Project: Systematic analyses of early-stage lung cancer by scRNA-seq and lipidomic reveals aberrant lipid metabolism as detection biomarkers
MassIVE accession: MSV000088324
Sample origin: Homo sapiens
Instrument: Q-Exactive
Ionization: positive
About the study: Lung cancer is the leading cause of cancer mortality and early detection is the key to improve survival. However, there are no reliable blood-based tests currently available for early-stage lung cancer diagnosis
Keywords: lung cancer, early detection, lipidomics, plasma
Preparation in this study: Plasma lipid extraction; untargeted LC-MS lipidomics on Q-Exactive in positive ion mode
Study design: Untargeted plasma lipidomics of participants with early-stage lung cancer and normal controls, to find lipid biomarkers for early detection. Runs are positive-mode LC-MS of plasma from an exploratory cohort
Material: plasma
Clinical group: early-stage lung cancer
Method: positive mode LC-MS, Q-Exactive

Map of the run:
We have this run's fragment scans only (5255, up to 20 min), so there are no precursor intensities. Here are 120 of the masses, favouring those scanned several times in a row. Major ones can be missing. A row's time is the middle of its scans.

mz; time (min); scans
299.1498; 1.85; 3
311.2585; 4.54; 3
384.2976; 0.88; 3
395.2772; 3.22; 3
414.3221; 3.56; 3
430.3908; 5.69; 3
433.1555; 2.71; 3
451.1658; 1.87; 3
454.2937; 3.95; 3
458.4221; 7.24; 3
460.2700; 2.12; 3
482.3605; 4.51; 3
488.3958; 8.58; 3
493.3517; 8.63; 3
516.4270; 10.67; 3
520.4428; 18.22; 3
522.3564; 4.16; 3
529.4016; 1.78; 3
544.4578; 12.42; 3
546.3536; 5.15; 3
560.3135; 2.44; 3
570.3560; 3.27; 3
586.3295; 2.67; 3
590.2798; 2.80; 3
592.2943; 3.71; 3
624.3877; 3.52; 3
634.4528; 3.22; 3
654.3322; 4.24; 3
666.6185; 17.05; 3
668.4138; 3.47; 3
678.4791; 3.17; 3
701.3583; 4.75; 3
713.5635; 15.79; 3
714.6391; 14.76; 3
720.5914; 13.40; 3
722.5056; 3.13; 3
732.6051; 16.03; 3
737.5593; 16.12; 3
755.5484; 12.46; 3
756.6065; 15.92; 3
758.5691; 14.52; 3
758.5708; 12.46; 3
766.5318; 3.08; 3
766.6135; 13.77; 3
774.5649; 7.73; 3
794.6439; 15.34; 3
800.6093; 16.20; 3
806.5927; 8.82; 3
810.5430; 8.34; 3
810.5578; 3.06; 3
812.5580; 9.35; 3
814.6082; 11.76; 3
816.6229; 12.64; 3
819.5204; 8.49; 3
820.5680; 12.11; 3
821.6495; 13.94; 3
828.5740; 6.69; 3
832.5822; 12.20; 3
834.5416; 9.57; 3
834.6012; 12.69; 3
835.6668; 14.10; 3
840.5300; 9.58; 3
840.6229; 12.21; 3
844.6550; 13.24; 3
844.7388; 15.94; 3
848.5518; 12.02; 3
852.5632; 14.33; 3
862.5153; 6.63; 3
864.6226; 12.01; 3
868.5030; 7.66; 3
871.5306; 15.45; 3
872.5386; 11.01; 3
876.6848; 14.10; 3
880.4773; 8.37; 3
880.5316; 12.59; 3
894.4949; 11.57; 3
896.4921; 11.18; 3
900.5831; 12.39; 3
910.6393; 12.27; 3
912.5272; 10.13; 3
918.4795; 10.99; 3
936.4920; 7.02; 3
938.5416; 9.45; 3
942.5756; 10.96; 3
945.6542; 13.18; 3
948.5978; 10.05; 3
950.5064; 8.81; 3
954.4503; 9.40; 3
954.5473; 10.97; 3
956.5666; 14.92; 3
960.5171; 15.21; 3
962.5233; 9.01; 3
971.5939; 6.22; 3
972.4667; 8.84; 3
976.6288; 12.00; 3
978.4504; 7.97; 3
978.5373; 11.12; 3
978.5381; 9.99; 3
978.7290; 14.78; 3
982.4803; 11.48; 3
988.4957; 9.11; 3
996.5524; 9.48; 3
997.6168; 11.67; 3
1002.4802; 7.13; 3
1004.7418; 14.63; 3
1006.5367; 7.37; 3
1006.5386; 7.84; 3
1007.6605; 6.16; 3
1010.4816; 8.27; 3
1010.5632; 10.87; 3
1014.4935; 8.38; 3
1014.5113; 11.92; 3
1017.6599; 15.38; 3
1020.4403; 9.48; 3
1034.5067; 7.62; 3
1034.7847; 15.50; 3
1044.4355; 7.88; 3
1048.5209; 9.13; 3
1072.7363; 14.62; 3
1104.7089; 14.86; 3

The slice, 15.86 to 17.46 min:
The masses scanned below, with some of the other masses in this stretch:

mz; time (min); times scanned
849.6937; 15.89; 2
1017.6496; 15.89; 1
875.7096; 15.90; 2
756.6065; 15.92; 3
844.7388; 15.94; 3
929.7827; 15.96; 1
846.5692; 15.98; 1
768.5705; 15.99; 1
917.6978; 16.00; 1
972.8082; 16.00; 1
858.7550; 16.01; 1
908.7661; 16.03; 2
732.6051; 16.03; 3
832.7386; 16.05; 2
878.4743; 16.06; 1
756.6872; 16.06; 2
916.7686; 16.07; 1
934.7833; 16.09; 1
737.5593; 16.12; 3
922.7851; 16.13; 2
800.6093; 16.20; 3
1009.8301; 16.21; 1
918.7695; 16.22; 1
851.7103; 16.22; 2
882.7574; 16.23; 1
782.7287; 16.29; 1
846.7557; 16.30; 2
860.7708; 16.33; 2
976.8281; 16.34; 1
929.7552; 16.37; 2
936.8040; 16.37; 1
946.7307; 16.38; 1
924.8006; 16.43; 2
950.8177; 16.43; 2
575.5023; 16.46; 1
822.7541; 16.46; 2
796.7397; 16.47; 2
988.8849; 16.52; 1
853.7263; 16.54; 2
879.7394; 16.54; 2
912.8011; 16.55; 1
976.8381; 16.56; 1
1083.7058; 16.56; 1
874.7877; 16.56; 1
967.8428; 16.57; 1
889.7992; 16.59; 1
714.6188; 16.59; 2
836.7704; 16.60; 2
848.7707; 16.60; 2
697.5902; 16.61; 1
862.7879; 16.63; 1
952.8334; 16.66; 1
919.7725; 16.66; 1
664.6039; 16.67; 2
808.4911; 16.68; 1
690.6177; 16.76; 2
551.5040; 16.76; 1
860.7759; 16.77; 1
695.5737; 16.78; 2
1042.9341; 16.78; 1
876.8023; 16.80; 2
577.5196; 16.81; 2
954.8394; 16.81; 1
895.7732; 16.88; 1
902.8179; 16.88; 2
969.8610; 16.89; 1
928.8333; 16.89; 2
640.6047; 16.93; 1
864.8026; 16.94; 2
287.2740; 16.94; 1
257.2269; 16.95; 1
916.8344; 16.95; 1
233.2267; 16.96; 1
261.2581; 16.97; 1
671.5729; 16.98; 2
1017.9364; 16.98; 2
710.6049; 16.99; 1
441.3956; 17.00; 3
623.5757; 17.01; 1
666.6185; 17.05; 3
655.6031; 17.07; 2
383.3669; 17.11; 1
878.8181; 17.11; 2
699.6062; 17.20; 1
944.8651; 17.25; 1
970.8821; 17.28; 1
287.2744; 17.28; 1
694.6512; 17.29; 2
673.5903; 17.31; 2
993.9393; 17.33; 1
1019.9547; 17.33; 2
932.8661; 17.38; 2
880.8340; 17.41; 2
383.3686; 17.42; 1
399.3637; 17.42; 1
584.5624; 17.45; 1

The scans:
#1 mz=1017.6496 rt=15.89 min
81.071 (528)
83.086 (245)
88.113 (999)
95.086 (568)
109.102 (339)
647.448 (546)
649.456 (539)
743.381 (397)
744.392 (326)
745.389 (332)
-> Fragments with one fitting formula: 109.102 C8H13+, 95.086 C7H11+, 88.113 C5H14N+, 83.086 C6H11+, 81.071 C6H9+.

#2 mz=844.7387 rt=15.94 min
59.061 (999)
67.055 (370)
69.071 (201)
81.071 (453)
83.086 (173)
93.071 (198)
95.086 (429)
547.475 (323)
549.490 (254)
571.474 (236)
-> triacylglycerol; TG 50:4; C53H94O6; [M+NH4]+.
Assigned peaks:
m/z 571.474 C37H63O4+
m/z 549.490 C35H65O4+
m/z 547.475 C35H63O4+
m/z 95.086 C7H11+
m/z 93.071 C7H9+
m/z 83.086 C6H11+
m/z 81.071 C6H9+
m/z 69.071 C5H9+
m/z 67.055 C5H7+

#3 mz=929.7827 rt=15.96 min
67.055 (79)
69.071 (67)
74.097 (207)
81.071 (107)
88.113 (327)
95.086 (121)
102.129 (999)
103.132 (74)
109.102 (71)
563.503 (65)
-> Fragments with one fitting formula: 109.102 C8H13+, 102.129 C6H16N+, 95.086 C7H11+, 88.113 C5H14N+, 81.071 C6H9+, 74.097 C4H12N+, 69.071 C5H9+, 67.055 C5H7+.

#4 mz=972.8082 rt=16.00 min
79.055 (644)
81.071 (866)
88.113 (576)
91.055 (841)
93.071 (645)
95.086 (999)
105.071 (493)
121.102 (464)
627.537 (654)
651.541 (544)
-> Ion formula C63H106NO6+; adduct and structure open. Class: Glycerolipids.
Assigned peaks:
m/z 651.541 C43H71O4+
m/z 627.537 C41H71O4+
m/z 121.102 C9H13+
m/z 105.071 C8H9+
m/z 95.086 C7H11+
m/z 93.071 C7H9+
m/z 91.055 C7H7+
m/z 81.071 C6H9+
m/z 79.055 C6H7+

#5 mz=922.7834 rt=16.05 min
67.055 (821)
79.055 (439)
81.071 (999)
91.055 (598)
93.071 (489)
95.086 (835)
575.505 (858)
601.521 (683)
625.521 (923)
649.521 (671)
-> Ion formula C59H104NO6+; adduct and structure open. Class: Glycerolipids.
Assigned peaks:
m/z 649.521 C43H69O4+
m/z 625.521 C41H69O4+
m/z 601.521 C39H69O4+
m/z 575.505 C37H67O4+
m/z 95.086 C7H11+
m/z 93.071 C7H9+
m/z 91.055 C7H7+
m/z 81.071 C6H9+
m/z 79.055 C6H7+
m/z 67.055 C5H7+

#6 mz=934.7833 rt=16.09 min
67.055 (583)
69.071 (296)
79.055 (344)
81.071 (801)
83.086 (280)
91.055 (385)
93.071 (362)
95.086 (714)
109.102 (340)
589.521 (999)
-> Ion formula C60H104NO6+; adduct and structure open. Class: Glycerolipids.
Assigned peaks:
m/z 589.521 C38H69O4+
m/z 109.102 C8H13+
m/z 95.086 C7H11+
m/z 93.071 C7H9+
m/z 91.055 C7H7+
m/z 83.086 C6H11+
m/z 81.071 C6H9+
m/z 79.055 C6H7+
m/z 69.071 C5H9+
m/z 67.055 C5H7+

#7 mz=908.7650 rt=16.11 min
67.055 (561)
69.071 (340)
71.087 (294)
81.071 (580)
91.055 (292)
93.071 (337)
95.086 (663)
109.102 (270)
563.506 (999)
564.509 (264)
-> Ion formula C58H102NO6+; adduct and structure open. Class: Glycerolipids.
Assigned peaks:
m/z 563.506 C36H67O4+
m/z 109.102 C8H13+
m/z 95.086 C7H11+
m/z 93.071 C7H9+
m/z 91.055 C7H7+
m/z 81.071 C6H9+
m/z 71.087 C5H11+
m/z 69.071 C5H9+
m/z 67.055 C5H7+

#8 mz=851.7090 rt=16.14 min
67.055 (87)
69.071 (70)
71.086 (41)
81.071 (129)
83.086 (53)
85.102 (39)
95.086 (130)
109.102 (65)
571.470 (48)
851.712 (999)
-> Likely formula C53H96O6 ([M+Na]+, ion C53H96NaO6+). Class: Glycerolipids.
Assigned peaks:
m/z 851.712 C53H96NaO6+ (precursor)
m/z 571.470 C35H64NaO4+
m/z 109.102 C8H13+
m/z 95.086 C7H11+
m/z 85.102 C6H13+
m/z 83.086 C6H11+
m/z 81.071 C6H9+
m/z 71.086 C5H11+
m/z 69.071 C5H9+
m/z 67.055 C5H7+

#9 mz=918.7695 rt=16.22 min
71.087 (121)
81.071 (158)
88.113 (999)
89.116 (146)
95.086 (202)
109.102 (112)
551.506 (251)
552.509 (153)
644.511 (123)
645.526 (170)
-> Fragments with one fitting formula: 109.102 C8H13+, 95.086 C7H11+, 88.113 C5H14N+, 81.071 C6H9+, 71.087 C5H11+.

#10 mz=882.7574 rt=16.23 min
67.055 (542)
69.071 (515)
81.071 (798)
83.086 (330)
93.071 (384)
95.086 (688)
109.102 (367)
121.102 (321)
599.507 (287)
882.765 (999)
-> Likely formula C56H96O6 ([M+NH4]+, ion C56H100NO6+).
Assigned peaks:
m/z 882.765 C56H100NO6+ (precursor)
m/z 599.507 C39H67O4+
m/z 121.102 C9H13+
m/z 109.102 C8H13+
m/z 95.086 C7H11+
m/z 93.071 C7H9+
m/z 83.086 C6H11+
m/z 81.071 C6H9+
m/z 69.071 C5H9+
m/z 67.055 C5H7+

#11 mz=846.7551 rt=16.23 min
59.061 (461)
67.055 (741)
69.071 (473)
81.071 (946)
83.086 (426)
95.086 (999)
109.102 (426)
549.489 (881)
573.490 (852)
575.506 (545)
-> Appears at about the same time as scan 8, and the two masses fit one molecule, C53H96O6, as [M+Na]+ there and [M+NH4]+ here. Lipid: TG 50:3 (C53H96O6, [M+NH4]+). Only the total of carbons and double bonds is known.
Assigned peaks:
m/z 575.506 C37H67O4+
m/z 573.490 C37H65O4+
m/z 549.489 C35H65O4+
m/z 109.102 C8H13+
m/z 95.086 C7H11+
m/z 83.086 C6H11+
m/z 81.071 C6H9+
m/z 69.071 C5H9+
m/z 67.055 C5H7+

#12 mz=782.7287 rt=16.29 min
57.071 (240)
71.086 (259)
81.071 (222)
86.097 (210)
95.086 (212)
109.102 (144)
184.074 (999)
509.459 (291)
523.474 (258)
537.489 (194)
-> The ion is best explained as C48H96NO6+.
Assigned peaks:
m/z 537.489 C34H65O4+
m/z 523.474 C33H63O4+
m/z 509.459 C32H61O4+
m/z 109.102 C8H13+
m/z 95.086 C7H11+
m/z 86.097 C5H12N+
m/z 81.071 C6H9+
m/z 71.086 C5H11+
m/z 57.071 C4H9+

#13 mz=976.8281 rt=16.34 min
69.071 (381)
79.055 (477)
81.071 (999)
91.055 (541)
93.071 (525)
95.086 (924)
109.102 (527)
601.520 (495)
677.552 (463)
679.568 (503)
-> Likely formula C63H106O6 ([M+NH4]+, ion C63H110NO6+). Class: Glycerolipids.
Assigned peaks:
m/z 679.568 C45H75O4+
m/z 677.552 C45H73O4+
m/z 601.520 C39H69O4+
m/z 109.102 C8H13+
m/z 95.086 C7H11+
m/z 93.071 C7H9+
m/z 91.055 C7H7+
m/z 81.071 C6H9+
m/z 79.055 C6H7+
m/z 69.071 C5H9+

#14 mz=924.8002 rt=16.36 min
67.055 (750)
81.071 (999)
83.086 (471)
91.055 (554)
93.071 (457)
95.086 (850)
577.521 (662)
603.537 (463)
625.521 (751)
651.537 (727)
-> Ion formula C59H106NO6+; adduct and structure open. Class: Glycerolipids.
Assigned peaks:
m/z 651.537 C43H71O4+
m/z 625.521 C41H69O4+
m/z 603.537 C39H71O4+
m/z 577.521 C37H69O4+
m/z 95.086 C7H11+
m/z 93.071 C7H9+
m/z 91.055 C7H7+
m/z 83.086 C6H11+
m/z 81.071 C6H9+
m/z 67.055 C5H7+

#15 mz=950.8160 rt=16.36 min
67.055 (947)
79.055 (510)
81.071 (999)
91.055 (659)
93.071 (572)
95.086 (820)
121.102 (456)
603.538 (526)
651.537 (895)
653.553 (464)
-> Ion formula C61H108NO6+; adduct and structure open. Class: Glycerolipids.
Assigned peaks:
m/z 653.553 C43H73O4+
m/z 651.537 C43H71O4+
m/z 603.538 C39H71O4+
m/z 121.102 C9H13+
m/z 95.086 C7H11+
m/z 93.071 C7H9+
m/z 91.055 C7H7+
m/z 81.071 C6H9+
m/z 79.055 C6H7+
m/z 67.055 C5H7+

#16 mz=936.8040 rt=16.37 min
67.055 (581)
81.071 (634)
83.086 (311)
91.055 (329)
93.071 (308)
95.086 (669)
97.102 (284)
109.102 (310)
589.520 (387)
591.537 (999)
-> Likely formula C60H102O6 ([M+NH4]+, ion C60H106NO6+). Class: Glycerolipids.
Assigned peaks:
m/z 591.537 C38H71O4+
m/z 589.520 C38H69O4+
m/z 109.102 C8H13+
m/z 97.102 C7H13+
m/z 95.086 C7H11+
m/z 93.071 C7H9+
m/z 91.055 C7H7+
m/z 83.086 C6H11+
m/z 81.071 C6H9+
m/z 67.055 C5H7+

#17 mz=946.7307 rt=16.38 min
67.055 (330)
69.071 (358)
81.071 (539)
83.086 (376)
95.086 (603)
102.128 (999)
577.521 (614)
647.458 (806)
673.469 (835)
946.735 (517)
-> Fragments with one fitting formula: 102.128 C6H16N+, 95.086 C7H11+, 83.086 C6H11+, 81.071 C6H9+, 69.071 C5H9+, 67.055 C5H7+.

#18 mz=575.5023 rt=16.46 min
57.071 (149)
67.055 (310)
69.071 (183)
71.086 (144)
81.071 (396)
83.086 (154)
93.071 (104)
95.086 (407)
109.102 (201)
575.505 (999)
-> Ion formula C37H67O4+; adduct and structure open. Class: Glycerolipids.
Assigned peaks:
m/z 575.505 C37H67O4+ (precursor)
m/z 109.102 C8H13+
m/z 95.086 C7H11+
m/z 93.071 C7H9+
m/z 83.086 C6H11+
m/z 81.071 C6H9+
m/z 71.086 C5H11+
m/z 69.071 C5H9+
m/z 67.055 C5H7+
m/z 57.071 C4H9+

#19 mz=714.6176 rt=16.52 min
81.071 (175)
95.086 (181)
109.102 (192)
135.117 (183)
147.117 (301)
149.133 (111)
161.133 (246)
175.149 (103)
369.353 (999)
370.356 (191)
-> CE 22:6, C49H76O2, [M+NH4]+; cholesteryl ester by its class-specific fragments. The chain is known only by its carbons and double bonds.
Assigned peaks:
m/z 369.353 C27H45+
m/z 175.149 C13H19+
m/z 161.133 C12H17+
m/z 149.133 C11H17+
m/z 147.117 C11H15+
m/z 135.117 C10H15+
m/z 109.102 C8H13+
m/z 95.086 C7H11+
m/z 81.071 C6H9+

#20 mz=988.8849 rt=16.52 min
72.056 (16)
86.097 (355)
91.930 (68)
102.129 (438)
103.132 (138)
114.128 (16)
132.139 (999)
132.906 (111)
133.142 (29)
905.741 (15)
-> Fragments with one fitting formula: 132.139 C7H18NO+, 102.129 C6H16N+, 86.097 C5H12N+. Possible markers: 86.097 (leucine or isoleucine immonium).

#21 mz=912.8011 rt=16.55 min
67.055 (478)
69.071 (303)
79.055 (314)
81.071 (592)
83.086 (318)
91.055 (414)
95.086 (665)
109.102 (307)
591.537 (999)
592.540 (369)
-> Ion formula C58H106NO6+; adduct and structure open. Class: Glycerolipids.
Assigned peaks:
m/z 591.537 C38H71O4+
m/z 109.102 C8H13+
m/z 95.086 C7H11+
m/z 91.055 C7H7+
m/z 83.086 C6H11+
m/z 81.071 C6H9+
m/z 79.055 C6H7+
m/z 69.071 C5H9+
m/z 67.055 C5H7+

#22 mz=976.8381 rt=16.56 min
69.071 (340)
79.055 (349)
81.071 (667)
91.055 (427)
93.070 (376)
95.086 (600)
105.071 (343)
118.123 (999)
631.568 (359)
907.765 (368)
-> Ion formula C63H110NO6+; adduct and structure open. Class: Glycerolipids.
Assigned peaks:
m/z 907.765 C58H101NO6+•
m/z 631.568 C41H75O4+
m/z 105.071 C8H9+
m/z 95.086 C7H11+
m/z 93.070 C7H9+
m/z 91.055 C7H7+
m/z 81.071 C6H9+
m/z 79.055 C6H7+
m/z 69.071 C5H9+

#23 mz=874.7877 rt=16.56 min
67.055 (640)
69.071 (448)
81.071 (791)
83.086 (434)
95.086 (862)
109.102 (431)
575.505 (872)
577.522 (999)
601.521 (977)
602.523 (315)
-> [M+NH4]+ of TG 52:3, C55H100O6 (rule-based lipid annotation). Only the total of carbons and double bonds is known.
Assigned peaks:
m/z 601.521 C39H69O4+
m/z 577.522 C37H69O4+
m/z 575.505 C37H67O4+
m/z 109.102 C8H13+
m/z 95.086 C7H11+
m/z 83.086 C6H11+
m/z 81.071 C6H9+
m/z 69.071 C5H9+
m/z 67.055 C5H7+

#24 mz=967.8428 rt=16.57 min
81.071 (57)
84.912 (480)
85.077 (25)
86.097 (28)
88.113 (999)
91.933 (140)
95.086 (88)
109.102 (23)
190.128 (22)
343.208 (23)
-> Ion formula C61H111N2O6+; adduct and structure open. Another ion of the same compound would help confirm this.
Assigned peaks:
m/z 95.086 C7H11+
m/z 88.113 C5H14N+
m/z 81.071 C6H9+

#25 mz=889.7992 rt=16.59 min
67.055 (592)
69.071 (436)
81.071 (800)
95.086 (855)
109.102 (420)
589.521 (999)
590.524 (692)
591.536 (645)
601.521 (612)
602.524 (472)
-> Ion formula C55H105N2O6+; adduct and structure open. Another ion of the same compound would help confirm this.
Assigned peaks:
m/z 109.102 C8H13+
m/z 95.086 C7H11+
m/z 81.071 C6H9+
m/z 69.071 C5H9+
m/z 67.055 C5H7+

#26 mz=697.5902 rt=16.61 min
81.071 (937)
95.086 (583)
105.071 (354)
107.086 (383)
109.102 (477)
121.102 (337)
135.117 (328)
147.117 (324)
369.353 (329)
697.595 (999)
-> Comes out with scan 19, and together they fit one molecule, C49H76O2, as [M+NH4]+ there and [M+H]+ here. That would make the ion C49H77O2+.
Assigned peaks:
m/z 697.595 C49H77O2+ (precursor)
m/z 369.353 C27H45+
m/z 147.117 C11H15+
m/z 135.117 C10H15+
m/z 121.102 C9H13+
m/z 109.102 C8H13+
m/z 107.086 C8H11+
m/z 105.071 C8H9+
m/z 95.086 C7H11+
m/z 81.071 C6H9+

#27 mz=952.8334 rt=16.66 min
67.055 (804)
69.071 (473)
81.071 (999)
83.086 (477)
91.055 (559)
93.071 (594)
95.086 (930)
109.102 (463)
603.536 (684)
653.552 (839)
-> Level 3: TG 58:6 | C61H106O6 | [M+NH4]+. Only the total of carbons and double bonds is known.
Assigned peaks:
m/z 653.552 C43H73O4+
m/z 603.536 C39H71O4+
m/z 109.102 C8H13+
m/z 95.086 C7H11+
m/z 93.071 C7H9+
m/z 91.055 C7H7+
m/z 83.086 C6H11+
m/z 81.071 C6H9+
m/z 69.071 C5H9+
m/z 67.055 C5H7+

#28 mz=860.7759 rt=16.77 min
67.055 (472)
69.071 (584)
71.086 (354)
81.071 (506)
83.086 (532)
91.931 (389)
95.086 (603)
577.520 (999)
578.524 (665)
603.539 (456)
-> Best ion formula, uncertain: C52H103NNaO6+. Another ion of the same compound would help confirm this.
Assigned peaks:
m/z 603.539 C37H72NaO4+
m/z 95.086 C7H11+
m/z 83.086 C6H11+
m/z 81.071 C6H9+
m/z 71.086 C5H11+
m/z 69.071 C5H9+
m/z 67.055 C5H7+

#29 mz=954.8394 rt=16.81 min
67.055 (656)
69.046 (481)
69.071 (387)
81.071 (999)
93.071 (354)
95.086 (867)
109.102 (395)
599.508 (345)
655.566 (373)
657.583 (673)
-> Best ion formula, uncertain: C61H110NO6+.

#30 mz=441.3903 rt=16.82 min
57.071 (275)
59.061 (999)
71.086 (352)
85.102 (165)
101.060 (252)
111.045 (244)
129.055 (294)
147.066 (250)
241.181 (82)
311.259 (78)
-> Fragments with one fitting formula: 85.102 C6H13+, 71.086 C5H11+, 59.061 C2H7N2+, 57.071 C4H9+.

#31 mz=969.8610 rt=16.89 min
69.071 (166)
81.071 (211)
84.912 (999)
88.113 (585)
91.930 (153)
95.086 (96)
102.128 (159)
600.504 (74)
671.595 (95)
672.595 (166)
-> Ion formula C61H113N2O6+; adduct and structure open. Another ion of the same compound would help confirm this.
Assigned peaks:
m/z 672.595 C43H78NO4+
m/z 671.595 C39H79N2O6+
m/z 600.504 C38H66NO4+
m/z 102.128 C6H16N+
m/z 95.086 C7H11+
m/z 88.113 C5H14N+
m/z 81.071 C6H9+
m/z 69.071 C5H9+

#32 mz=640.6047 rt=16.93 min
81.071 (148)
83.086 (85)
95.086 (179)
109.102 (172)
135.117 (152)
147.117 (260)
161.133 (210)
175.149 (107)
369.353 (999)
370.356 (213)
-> cholesteryl ester; CE 16:1; C43H74O2; [M+NH4]+.
Assigned peaks:
m/z 369.353 C27H45+
m/z 175.149 C13H19+
m/z 161.133 C12H17+
m/z 147.117 C11H15+
m/z 135.117 C10H15+
m/z 109.102 C8H13+
m/z 95.086 C7H11+
m/z 83.086 C6H11+
m/z 81.071 C6H9+

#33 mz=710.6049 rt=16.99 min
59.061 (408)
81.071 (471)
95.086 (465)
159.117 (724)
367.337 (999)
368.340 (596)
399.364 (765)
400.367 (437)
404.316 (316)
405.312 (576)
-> Best ion formula, uncertain: C44H83ClNO3+. The selected precursor is its M+2 isotope peak.

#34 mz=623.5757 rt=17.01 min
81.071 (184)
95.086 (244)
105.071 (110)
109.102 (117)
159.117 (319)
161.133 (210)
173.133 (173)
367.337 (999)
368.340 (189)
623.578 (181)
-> Comes out with scan 32, and the two masses fit one molecule, C43H74O2, as [M+NH4]+ there and [M+H]+ here. That would make the ion C43H75O2+.
Candidates, with the chance of each:
CCCCCCCCCCCCCCCC(=O)OC1CCC2(C)C(=CC=C3C2CCC2(C)C3CCC2C(C)CCCC(C)C)C1 as [M+H]+, p=17%
CCCCCCCCCCCCCCCC(=O)OC1CCC2(C)C3CCC4(C)C(C(C)CCCC(C)C)CCC4C3CC3OC32C1 as [M+H-H2O]+, p=4%
something else, p=79%
Assigned peaks:
m/z 623.578 C43H75O2+ (precursor)
m/z 367.337 C27H43+
m/z 173.133 C13H17+
m/z 161.133 C12H17+
m/z 159.117 C12H15+
m/z 109.102 C8H13+
m/z 105.071 C8H9+
m/z 95.086 C7H11+
m/z 81.071 C6H9+

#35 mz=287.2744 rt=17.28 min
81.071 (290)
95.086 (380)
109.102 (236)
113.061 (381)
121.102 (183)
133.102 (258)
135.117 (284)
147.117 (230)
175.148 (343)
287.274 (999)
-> Ion formula C21H35+; adduct and structure open.
Assigned peaks:
m/z 287.274 C21H35+ (precursor)
m/z 175.148 C13H19+
m/z 147.117 C11H15+
m/z 135.117 C10H15+
m/z 133.102 C10H13+
m/z 121.102 C9H13+
m/z 109.102 C8H13+
m/z 95.086 C7H11+
m/z 81.071 C6H9+

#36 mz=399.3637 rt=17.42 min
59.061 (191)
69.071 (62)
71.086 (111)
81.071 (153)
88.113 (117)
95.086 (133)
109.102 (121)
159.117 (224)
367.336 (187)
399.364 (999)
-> Best ion formula, uncertain: C28H47O+. Class: Steroids and steroid derivatives.
Candidates for C28H46O [M+H]+, with the chance of each:
COC1CCC2(C)C(=CC=C3C2CCC2(C)C3CCC2C(C)CCCC(C)C)C1, p=10%
CCC(C)CCCC(C)C1CCC2C3=CCC4CC(=O)CCC4(C)C3CCC21C, p=3%
something else, p=87%
Assigned peaks:
m/z 399.364 C28H47O+ (precursor)
m/z 367.336 C27H43+ (loss of CH4O)
m/z 159.117 C12H15+
m/z 109.102 C8H13+
m/z 95.086 C7H11+
m/z 81.071 C6H9+
m/z 71.086 C5H11+
m/z 69.071 C5H9+

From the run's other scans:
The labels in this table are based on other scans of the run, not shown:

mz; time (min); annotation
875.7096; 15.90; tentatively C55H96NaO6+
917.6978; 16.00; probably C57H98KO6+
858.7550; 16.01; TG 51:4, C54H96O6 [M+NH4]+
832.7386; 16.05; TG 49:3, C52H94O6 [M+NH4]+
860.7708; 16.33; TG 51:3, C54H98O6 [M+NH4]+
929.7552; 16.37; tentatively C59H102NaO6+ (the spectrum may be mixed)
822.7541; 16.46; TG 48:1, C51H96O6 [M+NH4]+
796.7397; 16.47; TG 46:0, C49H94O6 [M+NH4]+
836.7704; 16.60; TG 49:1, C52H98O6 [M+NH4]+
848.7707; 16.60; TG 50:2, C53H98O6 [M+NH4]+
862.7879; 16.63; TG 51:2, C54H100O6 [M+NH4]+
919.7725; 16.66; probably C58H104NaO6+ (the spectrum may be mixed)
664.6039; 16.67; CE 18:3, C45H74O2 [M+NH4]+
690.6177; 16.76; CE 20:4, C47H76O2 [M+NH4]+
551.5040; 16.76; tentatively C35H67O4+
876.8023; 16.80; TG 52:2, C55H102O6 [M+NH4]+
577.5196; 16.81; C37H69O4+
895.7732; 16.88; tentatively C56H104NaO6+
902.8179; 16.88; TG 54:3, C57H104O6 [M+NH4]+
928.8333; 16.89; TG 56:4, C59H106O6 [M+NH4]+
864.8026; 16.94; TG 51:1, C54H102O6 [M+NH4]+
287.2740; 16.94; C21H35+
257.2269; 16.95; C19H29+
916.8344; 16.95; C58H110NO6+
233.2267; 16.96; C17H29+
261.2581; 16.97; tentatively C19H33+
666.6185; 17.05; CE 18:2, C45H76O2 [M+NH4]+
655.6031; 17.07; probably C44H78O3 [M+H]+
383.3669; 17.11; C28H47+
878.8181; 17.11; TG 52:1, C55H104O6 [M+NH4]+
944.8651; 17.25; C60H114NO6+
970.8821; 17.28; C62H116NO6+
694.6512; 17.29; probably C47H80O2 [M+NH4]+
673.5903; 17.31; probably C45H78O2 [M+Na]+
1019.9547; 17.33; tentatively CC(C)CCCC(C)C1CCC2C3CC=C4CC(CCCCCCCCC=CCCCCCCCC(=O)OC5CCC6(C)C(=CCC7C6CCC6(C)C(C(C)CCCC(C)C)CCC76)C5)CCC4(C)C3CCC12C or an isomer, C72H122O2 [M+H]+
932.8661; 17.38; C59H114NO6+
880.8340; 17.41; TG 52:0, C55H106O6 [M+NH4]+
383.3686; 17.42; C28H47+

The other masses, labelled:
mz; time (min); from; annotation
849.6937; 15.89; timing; probably [M+Na]+ of the molecule that gives 844.7388 (TG 50:4)
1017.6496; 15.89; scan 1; unassigned
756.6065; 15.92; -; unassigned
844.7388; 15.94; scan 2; TG 50:4, C53H94O6 [M+NH4]+
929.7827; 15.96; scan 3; unassigned
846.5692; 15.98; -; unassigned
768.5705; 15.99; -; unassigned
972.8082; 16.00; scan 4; C63H106NO6+
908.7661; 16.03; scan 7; C58H102NO6+
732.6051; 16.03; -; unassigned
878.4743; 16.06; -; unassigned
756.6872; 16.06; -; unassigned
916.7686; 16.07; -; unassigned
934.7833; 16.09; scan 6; C60H104NO6+
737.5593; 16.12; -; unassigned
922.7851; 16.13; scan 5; C59H104NO6+
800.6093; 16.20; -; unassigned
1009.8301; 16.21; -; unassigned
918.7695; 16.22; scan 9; unassigned
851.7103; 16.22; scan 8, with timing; probably [M+Na]+ of the molecule that gives 846.7557 (TG 50:3)
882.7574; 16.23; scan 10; probably C56H96O6 [M+NH4]+
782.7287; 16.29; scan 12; C48H96NO6+
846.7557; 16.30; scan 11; TG 50:3, C53H96O6 [M+NH4]+
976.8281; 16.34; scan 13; probably C63H106O6 [M+NH4]+
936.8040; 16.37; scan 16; probably C60H102O6 [M+NH4]+
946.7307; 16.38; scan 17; unassigned
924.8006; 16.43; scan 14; C59H106NO6+
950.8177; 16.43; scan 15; C61H108NO6+
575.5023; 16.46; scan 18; C37H67O4+
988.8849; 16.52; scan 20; unassigned
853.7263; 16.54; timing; probably [M+Na]+ of the molecule that gives 848.7707 (TG 50:2)
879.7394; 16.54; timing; probably [M+Na]+ of the molecule that gives 874.7877 (TG 52:3)
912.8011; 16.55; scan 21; C58H106NO6+
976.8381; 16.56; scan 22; C63H110NO6+
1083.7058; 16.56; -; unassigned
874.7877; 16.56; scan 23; TG 52:3, C55H100O6 [M+NH4]+
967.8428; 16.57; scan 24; probably C61H111N2O6+
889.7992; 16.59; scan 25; probably C55H105N2O6+
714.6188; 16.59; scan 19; CE 22:6, C49H76O2 [M+NH4]+
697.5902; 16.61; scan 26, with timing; probably [M+H]+ of the molecule that gives 714.6188 (CE 22:6)
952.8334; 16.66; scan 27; TG 58:6, C61H106O6 [M+NH4]+
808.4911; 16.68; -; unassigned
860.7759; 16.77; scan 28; tentatively C52H103NNaO6+
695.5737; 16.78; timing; probably [M+Na]+ of the molecule that gives 690.6177 (CE 20:4)
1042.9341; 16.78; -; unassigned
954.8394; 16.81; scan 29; perhaps an isotope peak of C61H110NO6+
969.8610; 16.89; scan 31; probably C61H113N2O6+
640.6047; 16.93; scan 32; CE 16:1, C43H74O2 [M+NH4]+
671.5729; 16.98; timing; probably [M+Na]+ of the molecule that gives 666.6185 (CE 18:2)
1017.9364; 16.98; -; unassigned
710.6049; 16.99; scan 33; perhaps an isotope peak of C44H83ClNO3+
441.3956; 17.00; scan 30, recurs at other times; unassigned (perhaps background, or a peak's tail)
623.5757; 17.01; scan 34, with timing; probably [M+H]+ of the molecule that gives 640.6047 (CE 16:1)
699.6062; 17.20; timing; probably [M+Na]+ of the molecule that gives 694.6512 (C47H80O2)
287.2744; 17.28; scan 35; C21H35+
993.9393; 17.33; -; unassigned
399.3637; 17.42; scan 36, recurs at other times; tentatively C28H47O+ (perhaps background, or a peak's tail)
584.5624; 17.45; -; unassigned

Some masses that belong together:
- At 15.94 min, 2 masses probably come from one molecule, TG 50:4 (C53H94O6): 844.7388 [M+NH4]+ and 849.6937 [M+Na]+.
- At 16.30 min, 2 masses probably come from one molecule, TG 50:3 (C53H96O6): 846.7557 [M+NH4]+ and 851.7103 [M+Na]+.
- At 16.56 min, 2 masses probably come from one molecule, TG 52:3 (C55H100O6): 874.7877 [M+NH4]+ and 879.7394 [M+Na]+.
- At 16.59 min, 2 masses probably come from one molecule, CE 22:6 (C49H76O2): 714.6188 [M+NH4]+ and 697.5902 [M+H]+.
- At 16.60 min, 2 masses probably come from one molecule, TG 50:2 (C53H98O6): 848.7707 [M+NH4]+ and 853.7263 [M+Na]+.
- At 16.76 min, 2 masses probably come from one molecule, CE 20:4 (C47H76O2): 690.6177 [M+NH4]+ and 695.5737 [M+Na]+.
- At 16.93 min, 2 masses probably come from one molecule, CE 16:1 (C43H74O2): 640.6047 [M+NH4]+ and 623.5757 [M+H]+.
- At 17.05 min, 2 masses probably come from one molecule, CE 18:2 (C45H76O2): 666.6185 [M+NH4]+ and 671.5729 [M+Na]+.
- At 17.29 min, 2 masses probably come from one molecule, C47H80O2: 694.6512 [M+NH4]+ and 699.6062 [M+Na]+.